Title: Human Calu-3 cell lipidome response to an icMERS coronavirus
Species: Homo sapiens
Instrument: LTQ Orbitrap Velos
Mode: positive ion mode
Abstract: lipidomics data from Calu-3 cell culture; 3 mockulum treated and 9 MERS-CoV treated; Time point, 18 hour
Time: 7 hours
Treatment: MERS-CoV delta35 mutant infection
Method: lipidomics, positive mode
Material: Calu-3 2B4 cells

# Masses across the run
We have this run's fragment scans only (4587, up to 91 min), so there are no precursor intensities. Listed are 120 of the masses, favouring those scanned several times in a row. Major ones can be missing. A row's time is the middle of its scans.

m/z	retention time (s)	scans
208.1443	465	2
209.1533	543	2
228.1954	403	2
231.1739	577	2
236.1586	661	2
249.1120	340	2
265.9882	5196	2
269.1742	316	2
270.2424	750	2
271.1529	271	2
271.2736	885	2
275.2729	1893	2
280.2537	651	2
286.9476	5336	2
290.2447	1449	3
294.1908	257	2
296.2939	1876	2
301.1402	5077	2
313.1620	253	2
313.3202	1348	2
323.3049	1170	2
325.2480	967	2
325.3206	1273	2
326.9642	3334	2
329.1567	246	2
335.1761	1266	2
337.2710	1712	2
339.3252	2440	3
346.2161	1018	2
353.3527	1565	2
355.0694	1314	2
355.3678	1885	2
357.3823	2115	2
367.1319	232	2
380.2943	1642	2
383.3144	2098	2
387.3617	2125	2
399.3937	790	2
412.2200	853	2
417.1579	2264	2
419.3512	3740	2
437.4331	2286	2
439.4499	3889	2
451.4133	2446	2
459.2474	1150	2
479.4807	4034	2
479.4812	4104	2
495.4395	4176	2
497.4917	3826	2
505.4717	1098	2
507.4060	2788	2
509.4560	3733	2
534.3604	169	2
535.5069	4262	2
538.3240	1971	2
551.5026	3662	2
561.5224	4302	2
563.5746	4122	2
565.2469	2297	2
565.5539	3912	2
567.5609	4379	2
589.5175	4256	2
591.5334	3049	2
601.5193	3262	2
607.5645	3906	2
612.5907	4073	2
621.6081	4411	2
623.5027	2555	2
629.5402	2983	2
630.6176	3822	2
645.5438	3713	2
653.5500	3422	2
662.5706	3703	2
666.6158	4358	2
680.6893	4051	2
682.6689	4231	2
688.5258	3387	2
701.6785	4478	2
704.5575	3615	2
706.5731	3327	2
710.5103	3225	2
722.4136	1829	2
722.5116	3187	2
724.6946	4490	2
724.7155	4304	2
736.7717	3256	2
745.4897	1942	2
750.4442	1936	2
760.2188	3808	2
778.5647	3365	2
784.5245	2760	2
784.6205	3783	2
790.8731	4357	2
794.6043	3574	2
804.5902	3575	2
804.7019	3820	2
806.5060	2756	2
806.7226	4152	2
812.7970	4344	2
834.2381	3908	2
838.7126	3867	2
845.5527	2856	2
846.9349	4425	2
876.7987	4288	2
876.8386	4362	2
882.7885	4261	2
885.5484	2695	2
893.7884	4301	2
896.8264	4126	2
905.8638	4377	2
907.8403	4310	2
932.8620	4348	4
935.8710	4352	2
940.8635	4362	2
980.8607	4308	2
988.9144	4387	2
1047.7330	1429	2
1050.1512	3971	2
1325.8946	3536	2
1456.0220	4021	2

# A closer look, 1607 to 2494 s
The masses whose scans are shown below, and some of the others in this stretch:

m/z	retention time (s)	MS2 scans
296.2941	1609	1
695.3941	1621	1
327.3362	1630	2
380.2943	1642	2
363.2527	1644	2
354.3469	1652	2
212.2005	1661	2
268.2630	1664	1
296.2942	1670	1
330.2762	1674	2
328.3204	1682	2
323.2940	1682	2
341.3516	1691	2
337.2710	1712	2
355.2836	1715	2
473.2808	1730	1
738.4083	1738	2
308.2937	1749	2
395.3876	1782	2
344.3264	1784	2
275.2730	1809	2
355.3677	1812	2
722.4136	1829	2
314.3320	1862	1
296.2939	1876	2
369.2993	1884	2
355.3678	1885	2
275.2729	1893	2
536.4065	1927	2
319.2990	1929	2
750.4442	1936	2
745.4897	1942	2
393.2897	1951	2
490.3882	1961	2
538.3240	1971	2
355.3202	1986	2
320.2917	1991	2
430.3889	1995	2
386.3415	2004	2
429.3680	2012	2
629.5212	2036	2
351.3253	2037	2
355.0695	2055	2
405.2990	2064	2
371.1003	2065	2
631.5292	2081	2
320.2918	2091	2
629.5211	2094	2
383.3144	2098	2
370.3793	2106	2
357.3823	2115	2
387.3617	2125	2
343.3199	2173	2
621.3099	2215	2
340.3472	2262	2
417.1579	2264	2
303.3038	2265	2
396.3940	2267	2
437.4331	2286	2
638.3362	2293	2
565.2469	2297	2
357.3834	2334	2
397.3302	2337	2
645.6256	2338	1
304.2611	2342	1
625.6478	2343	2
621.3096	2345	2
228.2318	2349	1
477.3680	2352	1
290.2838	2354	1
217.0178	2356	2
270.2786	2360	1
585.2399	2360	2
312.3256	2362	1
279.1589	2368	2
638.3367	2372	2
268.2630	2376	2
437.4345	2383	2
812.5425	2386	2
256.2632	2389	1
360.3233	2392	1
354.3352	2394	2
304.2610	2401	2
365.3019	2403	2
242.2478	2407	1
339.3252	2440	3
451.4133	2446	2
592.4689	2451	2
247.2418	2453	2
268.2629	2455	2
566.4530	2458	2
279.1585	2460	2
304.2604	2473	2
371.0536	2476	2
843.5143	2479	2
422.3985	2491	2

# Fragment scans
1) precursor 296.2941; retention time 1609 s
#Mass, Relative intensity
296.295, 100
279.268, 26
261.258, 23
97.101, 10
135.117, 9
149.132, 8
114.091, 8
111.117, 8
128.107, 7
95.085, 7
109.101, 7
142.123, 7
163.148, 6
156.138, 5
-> The ion is C19H38NO+.
Fragment ions: 95.085 C7H11+ | 97.101 C7H13+ (loss of C12H25NO) | 109.101 C8H13+ (loss of C11H25NO) | 111.117 C8H15+ (loss of C11H23NO) | 114.091 C6H12NO+ (loss of C13H26) | 128.107 C7H14NO+ (loss of C12H24) | 135.117 C10H15+ | 142.123 C8H16NO+ (loss of C11H22) | 149.132 C11H17+ | 156.138 C9H18NO+ (loss of C10H20) | 261.258 C19H33+ (loss of H2O + NH3) | 279.268 C19H35O+ (loss of NH3) | 296.295 precursor

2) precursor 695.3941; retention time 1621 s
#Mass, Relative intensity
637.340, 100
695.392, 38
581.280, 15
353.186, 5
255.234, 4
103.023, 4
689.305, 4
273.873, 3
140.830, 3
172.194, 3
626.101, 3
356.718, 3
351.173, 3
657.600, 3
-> Tentative formulas, best first: C32H59N2O14+ 0.17. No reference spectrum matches.

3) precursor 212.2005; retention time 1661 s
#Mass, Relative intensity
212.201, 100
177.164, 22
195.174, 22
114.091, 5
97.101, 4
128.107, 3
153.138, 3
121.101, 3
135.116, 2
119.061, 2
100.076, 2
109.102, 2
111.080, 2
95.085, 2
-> The ion is C13H26NO+.
Fragment ions: 95.085 C7H11+ (loss of C6H15NO) | 97.101 C7H13+ (loss of C6H13NO) | 100.076 C5H10NO+ (loss of C8H16) | 109.102 C8H13+ (loss of C5H13NO) | 111.080 C7H11O+ (loss of C6H15N) | 114.091 C6H12NO+ (loss of C7H14) | 128.107 C7H14NO+ (loss of C6H12) | 135.116 C10H15+ | 177.164 C13H21+ (loss of H2O + NH3) | 195.174 C13H23O+ (loss of NH3) | 212.201 precursor

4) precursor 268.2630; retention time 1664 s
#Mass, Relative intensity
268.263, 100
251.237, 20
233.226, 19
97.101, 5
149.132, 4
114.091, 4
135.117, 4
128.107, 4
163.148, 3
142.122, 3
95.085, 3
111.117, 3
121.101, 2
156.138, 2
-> The ion is C17H34NO+. Likely class: Fatty Acyls.
Fragment ions: 95.085 C7H11+ (loss of C10H23NO) | 97.101 C7H13+ (loss of C10H21NO) | 111.117 C8H15+ (loss of C9H19NO) | 114.091 C6H12NO+ (loss of C11H22) | 121.101 C9H13+ | 128.107 C7H14NO+ (loss of C10H20) | 135.117 C10H15+ | 142.122 C8H16NO+ (loss of C9H18) | 156.138 C9H18NO+ (loss of C8H16) | 233.226 C17H29+ (loss of H2O + NH3) | 251.237 C17H31O+ (loss of NH3) | 268.263 precursor

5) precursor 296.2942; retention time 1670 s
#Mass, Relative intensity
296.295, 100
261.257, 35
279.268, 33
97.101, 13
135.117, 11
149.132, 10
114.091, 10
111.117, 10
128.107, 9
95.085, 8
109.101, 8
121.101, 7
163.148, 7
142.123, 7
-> The ion is C19H38NO+. Likely class: Fatty Acyls.
Fragment ions: 95.085 C7H11+ | 97.101 C7H13+ (loss of C12H25NO) | 109.101 C8H13+ (loss of C11H25NO) | 111.117 C8H15+ (loss of C11H23NO) | 114.091 C6H12NO+ (loss of C13H26) | 121.101 C9H13+ | 128.107 C7H14NO+ (loss of C12H24) | 135.117 C10H15+ | 142.123 C8H16NO+ (loss of C11H22) | 149.132 C11H17+ | 261.257 C19H33+ (loss of H2O + NH3) | 279.268 C19H35O+ (loss of NH3) | 296.295 precursor

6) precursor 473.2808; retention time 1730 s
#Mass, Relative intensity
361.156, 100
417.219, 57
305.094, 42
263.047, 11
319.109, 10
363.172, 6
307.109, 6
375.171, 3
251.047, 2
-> Ion C28H42O4P+, likely [M+H]+ of C28H41O4P; structure open. Likely class: Organic phosphoric acids and derivatives.
Possible structures for C28H41O4P [M+H]+ (probability): CC(C)(C)c1cc2c(c(C(C)(C)C)c1)OP(=O)(O)Oc1c-2cc(C(C)(C)C)cc1C(C)(C)C: 0.49 | CCCc1cc2c(c(C(C)(C)C)c1)OP(=O)(O)Oc1c(cc(CCC)cc1C(C)(C)C)CC2: 0.03 | other: 0.48
Fragment ions: 263.047 C13H12O4P+ | 305.094 C16H18O4P+ (loss of C12H24) | 307.109 C16H20O4P+ (loss of C12H22) | 319.109 C17H20O4P+ (loss of C11H22) | 361.156 C20H26O4P+ (loss of C8H16) | 363.172 C20H28O4P+ (loss of C8H14) | 417.219 C24H34O4P+ (loss of C4H8)

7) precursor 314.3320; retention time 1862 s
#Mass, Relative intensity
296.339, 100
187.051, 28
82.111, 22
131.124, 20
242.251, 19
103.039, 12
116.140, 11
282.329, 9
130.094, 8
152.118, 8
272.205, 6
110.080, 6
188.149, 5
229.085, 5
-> Small ions: 103.039 C4H7O3+. Formula: undetermined. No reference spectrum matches.

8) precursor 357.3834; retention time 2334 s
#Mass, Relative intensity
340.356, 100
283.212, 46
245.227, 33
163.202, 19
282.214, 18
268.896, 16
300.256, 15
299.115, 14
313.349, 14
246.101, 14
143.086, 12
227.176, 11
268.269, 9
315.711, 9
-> Ion formula probably C22H49N2O+. Some main peaks are unassigned, so the spectrum may be mixed.

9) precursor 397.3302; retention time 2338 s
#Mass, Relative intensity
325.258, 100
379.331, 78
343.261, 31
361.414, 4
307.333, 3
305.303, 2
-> The ion is C24H45O4+. A better scan would help confirm this. Some main peaks are unassigned, so the spectrum may be mixed.

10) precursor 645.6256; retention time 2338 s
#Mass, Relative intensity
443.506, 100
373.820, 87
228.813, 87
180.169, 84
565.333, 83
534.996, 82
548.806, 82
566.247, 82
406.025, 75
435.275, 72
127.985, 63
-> Ion formula probably C40H82N2NaO2+. Another ion of the same compound would help confirm this.

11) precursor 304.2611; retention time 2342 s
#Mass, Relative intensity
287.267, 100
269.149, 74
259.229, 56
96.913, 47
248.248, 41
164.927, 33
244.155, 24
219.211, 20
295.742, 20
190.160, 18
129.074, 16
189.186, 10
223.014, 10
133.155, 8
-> Ion formula probably C18H35NNaO+. Another ion of the same compound would help confirm this. Some main peaks are unassigned, so the spectrum may be mixed.

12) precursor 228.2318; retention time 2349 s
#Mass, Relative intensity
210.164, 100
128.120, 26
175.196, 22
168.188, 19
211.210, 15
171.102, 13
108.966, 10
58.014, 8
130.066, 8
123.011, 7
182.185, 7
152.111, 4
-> Ion formula probably C14H30NO+. Some main peaks are unassigned, so the spectrum may be mixed.

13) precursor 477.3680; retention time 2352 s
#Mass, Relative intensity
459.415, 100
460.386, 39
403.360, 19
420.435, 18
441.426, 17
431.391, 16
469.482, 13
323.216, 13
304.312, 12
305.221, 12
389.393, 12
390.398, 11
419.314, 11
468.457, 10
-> The ion is C28H49N2O4+. A better scan would help confirm this. Some main peaks are unassigned, so the spectrum may be mixed.

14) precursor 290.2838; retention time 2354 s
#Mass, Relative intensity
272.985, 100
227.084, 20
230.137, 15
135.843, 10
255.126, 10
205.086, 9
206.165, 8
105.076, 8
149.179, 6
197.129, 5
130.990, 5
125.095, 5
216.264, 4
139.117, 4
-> Ion formula probably C20H36N+. A better scan would help confirm this. Some main peaks are unassigned, so the spectrum may be mixed.

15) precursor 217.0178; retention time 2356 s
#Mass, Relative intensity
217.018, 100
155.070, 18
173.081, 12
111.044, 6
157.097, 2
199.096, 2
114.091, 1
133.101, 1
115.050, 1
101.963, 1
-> Small ions: 111.044 C6H7O2+. Formula: undetermined. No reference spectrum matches.

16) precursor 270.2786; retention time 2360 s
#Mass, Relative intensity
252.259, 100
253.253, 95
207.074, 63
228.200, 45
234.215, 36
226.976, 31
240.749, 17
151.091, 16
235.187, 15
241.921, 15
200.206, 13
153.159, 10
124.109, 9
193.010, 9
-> Ion formula probably C17H36NO+. Some main peaks are unassigned, so the spectrum may be mixed.

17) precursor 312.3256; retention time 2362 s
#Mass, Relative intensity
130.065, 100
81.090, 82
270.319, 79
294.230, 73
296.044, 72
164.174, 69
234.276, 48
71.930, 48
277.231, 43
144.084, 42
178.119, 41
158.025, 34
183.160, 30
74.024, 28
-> Ion formula probably C20H42NO+.

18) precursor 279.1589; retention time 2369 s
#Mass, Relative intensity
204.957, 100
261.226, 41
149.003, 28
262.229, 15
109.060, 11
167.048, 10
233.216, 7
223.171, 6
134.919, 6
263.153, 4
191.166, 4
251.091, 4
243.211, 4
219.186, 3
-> The ion is C16H23O4+. A better scan would help confirm this. Some main peaks are unassigned, so the spectrum may be mixed.

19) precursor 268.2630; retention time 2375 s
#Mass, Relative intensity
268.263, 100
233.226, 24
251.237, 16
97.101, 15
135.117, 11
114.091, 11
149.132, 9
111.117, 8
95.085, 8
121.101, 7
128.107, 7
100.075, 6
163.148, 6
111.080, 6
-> Likely the lipid FA 17:1 amide (C17H33NO, [M+H]+).
Fragment ions: 95.085 C7H11+ (loss of C10H23NO) | 97.101 C7H13+ (loss of C10H21NO) | 100.075 C5H10NO+ (loss of C12H24) | 111.080 C7H11O+ (loss of C10H23N) | 111.117 C8H15+ (loss of C9H19NO) | 114.091 C6H12NO+ (loss of C11H22) | 121.101 C9H13+ | 128.107 C7H14NO+ (loss of C10H20) | 135.117 C10H15+ | 233.226 C17H29+ (loss of H2O + NH3) | 251.237 C17H31O+ (loss of NH3) | 268.263 precursor

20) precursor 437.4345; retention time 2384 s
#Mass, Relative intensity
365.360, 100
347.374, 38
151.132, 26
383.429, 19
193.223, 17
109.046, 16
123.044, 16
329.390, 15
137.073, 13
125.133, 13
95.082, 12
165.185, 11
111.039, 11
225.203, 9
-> The ion is C29H57O2+. A better scan would help confirm this. Some main peaks are unassigned, so the spectrum may be mixed.

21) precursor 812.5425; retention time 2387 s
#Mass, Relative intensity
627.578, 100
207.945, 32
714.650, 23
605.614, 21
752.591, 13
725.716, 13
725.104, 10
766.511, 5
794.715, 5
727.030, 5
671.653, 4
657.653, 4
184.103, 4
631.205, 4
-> Ion formula probably C44H79NO10P+. A better scan would help confirm this.

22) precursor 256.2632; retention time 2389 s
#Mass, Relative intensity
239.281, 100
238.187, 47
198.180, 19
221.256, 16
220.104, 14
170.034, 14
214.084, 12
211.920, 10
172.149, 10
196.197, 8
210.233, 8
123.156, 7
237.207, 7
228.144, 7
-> Ion formula probably C16H34NO+. Some main peaks are unassigned, so the spectrum may be mixed.

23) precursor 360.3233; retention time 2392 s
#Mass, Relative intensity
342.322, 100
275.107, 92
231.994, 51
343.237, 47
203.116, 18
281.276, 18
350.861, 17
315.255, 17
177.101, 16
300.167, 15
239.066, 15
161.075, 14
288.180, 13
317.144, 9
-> The ion is C22H43NNaO+. Another ion of the same compound would help confirm this. Some main peaks are unassigned, so the spectrum may be mixed.

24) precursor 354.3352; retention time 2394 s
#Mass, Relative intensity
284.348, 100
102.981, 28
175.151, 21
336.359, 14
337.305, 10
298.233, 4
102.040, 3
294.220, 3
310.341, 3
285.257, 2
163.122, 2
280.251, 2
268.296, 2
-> Ion formula probably C22H44NO2+. A better scan would help confirm this. Some main peaks are unassigned, so the spectrum may be mixed.

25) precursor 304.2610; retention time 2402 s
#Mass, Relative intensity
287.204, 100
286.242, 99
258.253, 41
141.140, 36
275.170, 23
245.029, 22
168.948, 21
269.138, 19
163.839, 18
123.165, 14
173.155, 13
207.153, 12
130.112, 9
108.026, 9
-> Ion formula probably C18H35NNaO+. Another ion of the same compound would help confirm this. Some main peaks are unassigned, so the spectrum may be mixed.

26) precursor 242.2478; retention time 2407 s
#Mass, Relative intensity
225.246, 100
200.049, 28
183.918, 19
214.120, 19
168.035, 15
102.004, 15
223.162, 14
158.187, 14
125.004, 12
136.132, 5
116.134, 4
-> Ion formula probably C15H32NO+. A better scan would help confirm this. Some main peaks are unassigned, so the spectrum may be mixed.

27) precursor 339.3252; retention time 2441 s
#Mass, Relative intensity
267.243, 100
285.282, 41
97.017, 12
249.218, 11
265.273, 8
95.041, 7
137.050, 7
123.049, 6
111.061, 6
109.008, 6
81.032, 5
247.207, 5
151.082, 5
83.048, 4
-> The ion is C22H43O2+. A better scan would help confirm this. Some main peaks are unassigned, so the spectrum may be mixed.

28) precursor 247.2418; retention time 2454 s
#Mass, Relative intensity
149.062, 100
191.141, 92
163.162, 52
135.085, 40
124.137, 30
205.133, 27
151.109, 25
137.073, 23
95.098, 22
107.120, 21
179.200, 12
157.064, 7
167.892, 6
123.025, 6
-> The ion is C18H31+. A better scan would help confirm this. Some main peaks are unassigned, so the spectrum may be mixed.

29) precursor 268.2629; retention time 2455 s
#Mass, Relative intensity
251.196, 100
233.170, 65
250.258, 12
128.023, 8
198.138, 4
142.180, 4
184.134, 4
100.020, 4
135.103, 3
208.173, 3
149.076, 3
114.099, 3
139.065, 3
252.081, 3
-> Ion formula probably C17H34NO+. A better scan would help confirm this. Some main peaks are unassigned, so the spectrum may be mixed.

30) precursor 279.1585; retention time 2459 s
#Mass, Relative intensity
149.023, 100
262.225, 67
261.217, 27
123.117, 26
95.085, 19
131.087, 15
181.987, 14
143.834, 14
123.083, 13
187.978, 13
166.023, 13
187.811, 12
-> Ion C16H23O4+, likely [M+H]+ of C16H22O4; structure open.

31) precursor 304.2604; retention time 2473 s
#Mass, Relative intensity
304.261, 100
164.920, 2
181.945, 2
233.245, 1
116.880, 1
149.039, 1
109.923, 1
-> Ion formula probably C18H35NNaO+. Another ion of the same compound would help confirm this.

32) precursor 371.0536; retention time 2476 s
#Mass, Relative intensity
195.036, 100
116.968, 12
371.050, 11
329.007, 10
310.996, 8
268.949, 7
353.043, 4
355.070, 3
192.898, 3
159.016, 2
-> Likely metal adduct ion. A better scan would help confirm this.

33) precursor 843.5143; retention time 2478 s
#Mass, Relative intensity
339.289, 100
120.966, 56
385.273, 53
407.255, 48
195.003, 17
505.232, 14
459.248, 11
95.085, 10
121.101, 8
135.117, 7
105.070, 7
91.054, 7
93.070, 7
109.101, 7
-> Ion formula probably C46H77NaO10P+.
Fragment ions: 91.054 C7H7+ | 93.070 C7H9+ | 95.085 C7H11+ | 105.070 C8H9+ | 109.101 C8H13+ | 121.101 C9H13+ | 135.117 C10H15+ | 195.003 C3H9NaO6P+ | 339.289 C21H39O3+ | 385.273 C25H37O3+ | 459.248 C21H41NaO7P+ | 505.232 C25H39NaO7P+

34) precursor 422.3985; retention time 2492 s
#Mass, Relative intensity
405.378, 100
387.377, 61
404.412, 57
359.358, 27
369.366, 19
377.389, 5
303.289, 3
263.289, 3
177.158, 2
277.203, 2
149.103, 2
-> Ion formula probably C27H52NO2+. A better scan would help confirm this. Some main peaks are unassigned, so the spectrum may be mixed.

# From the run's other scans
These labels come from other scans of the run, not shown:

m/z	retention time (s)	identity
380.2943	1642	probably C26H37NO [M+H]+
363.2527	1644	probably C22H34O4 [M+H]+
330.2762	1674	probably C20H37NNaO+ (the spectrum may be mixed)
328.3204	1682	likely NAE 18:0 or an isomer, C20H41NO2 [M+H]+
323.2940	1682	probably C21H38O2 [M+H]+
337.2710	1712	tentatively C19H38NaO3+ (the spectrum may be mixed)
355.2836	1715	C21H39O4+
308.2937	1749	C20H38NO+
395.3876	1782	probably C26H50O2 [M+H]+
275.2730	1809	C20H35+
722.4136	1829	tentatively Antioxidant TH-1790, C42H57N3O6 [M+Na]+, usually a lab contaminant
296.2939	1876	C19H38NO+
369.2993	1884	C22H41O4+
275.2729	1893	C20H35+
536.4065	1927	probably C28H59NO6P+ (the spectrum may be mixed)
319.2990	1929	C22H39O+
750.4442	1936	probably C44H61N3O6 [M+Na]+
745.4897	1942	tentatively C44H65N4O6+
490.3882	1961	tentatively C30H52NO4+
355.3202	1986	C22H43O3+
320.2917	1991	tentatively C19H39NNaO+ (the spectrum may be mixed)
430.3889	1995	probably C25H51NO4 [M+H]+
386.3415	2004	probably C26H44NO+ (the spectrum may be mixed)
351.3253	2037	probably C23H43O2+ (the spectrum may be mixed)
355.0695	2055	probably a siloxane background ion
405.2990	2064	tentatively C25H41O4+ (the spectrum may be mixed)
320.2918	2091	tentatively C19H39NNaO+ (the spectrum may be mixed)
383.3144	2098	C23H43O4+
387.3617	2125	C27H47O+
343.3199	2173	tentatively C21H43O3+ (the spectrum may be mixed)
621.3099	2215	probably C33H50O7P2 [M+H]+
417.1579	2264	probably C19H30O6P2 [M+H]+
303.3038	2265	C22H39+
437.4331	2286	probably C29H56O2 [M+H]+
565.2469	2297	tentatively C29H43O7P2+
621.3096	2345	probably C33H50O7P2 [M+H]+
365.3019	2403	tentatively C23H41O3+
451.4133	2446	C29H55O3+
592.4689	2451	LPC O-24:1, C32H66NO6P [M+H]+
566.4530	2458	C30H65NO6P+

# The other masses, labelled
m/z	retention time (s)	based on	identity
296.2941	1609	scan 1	C19H38NO+
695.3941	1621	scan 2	unassigned
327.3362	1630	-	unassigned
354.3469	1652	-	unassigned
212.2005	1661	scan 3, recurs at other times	C13H26NO+ (perhaps background, or a peak's tail)
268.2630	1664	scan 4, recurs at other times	C17H34NO+ (perhaps background, or a peak's tail)
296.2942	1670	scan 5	C19H38NO+
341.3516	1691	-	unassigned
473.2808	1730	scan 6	probably C28H41O4P [M+H]+
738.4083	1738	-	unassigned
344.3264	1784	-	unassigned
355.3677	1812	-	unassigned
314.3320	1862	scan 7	unassigned
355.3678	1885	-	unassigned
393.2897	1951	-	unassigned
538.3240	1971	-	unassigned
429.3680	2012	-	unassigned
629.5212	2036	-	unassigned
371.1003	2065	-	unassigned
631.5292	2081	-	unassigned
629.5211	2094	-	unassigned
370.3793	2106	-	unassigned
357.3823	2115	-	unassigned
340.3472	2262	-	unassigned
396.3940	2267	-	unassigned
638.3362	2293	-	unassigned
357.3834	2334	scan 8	tentatively C22H49N2O+ (the spectrum may be mixed)
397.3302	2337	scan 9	probably C24H45O4+ (the spectrum may be mixed)
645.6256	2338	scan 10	tentatively C40H82N2NaO2+
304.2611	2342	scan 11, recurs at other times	tentatively C18H35NNaO+ (the spectrum may be mixed) (perhaps background, or a peak's tail)
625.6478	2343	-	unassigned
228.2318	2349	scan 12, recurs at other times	tentatively C14H30NO+ (the spectrum may be mixed) (perhaps background, or a peak's tail)
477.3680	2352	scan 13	probably C28H49N2O4+ (the spectrum may be mixed)
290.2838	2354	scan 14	tentatively C20H36N+ (the spectrum may be mixed)
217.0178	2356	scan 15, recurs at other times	unassigned (perhaps background, or a peak's tail)
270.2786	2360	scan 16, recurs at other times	tentatively C17H36NO+ (the spectrum may be mixed) (perhaps background, or a peak's tail)
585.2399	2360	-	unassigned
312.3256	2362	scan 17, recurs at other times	tentatively C20H42NO+ (perhaps background, or a peak's tail)
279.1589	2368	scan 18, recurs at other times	probably C16H23O4+ (the spectrum may be mixed) (perhaps background, or a peak's tail)
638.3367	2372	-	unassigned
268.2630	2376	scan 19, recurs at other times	likely FA 17:1 amide, C17H33NO [M+H]+, usually a lab contaminant (perhaps background, or a peak's tail)
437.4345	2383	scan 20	probably C29H57O2+ (the spectrum may be mixed)
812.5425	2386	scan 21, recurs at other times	tentatively C44H79NO10P+ (perhaps background, or a peak's tail)
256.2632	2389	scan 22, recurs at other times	tentatively C16H34NO+ (the spectrum may be mixed) (perhaps background, or a peak's tail)
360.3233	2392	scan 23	probably C22H43NNaO+ (the spectrum may be mixed)
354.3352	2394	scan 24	tentatively C22H44NO2+ (the spectrum may be mixed)
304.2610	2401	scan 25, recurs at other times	tentatively C18H35NNaO+ (the spectrum may be mixed) (perhaps background, or a peak's tail)
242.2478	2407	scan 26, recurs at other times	tentatively C15H32NO+ (the spectrum may be mixed) (perhaps background, or a peak's tail)
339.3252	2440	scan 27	probably C22H43O2+ (the spectrum may be mixed)
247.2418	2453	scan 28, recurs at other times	probably C18H31+ (the spectrum may be mixed) (perhaps background, or a peak's tail)
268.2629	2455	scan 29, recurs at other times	tentatively C17H34NO+ (the spectrum may be mixed) (perhaps background, or a peak's tail)
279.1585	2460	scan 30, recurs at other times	probably C16H22O4 [M+H]+ (perhaps background, or a peak's tail)
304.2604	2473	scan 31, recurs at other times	tentatively C18H35NNaO+ (perhaps background, or a peak's tail)
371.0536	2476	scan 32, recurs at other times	probably a metal adduct ion (perhaps background, or a peak's tail)
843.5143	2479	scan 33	tentatively C46H77NaO10P+
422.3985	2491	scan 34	tentatively C27H52NO2+ (the spectrum may be mixed)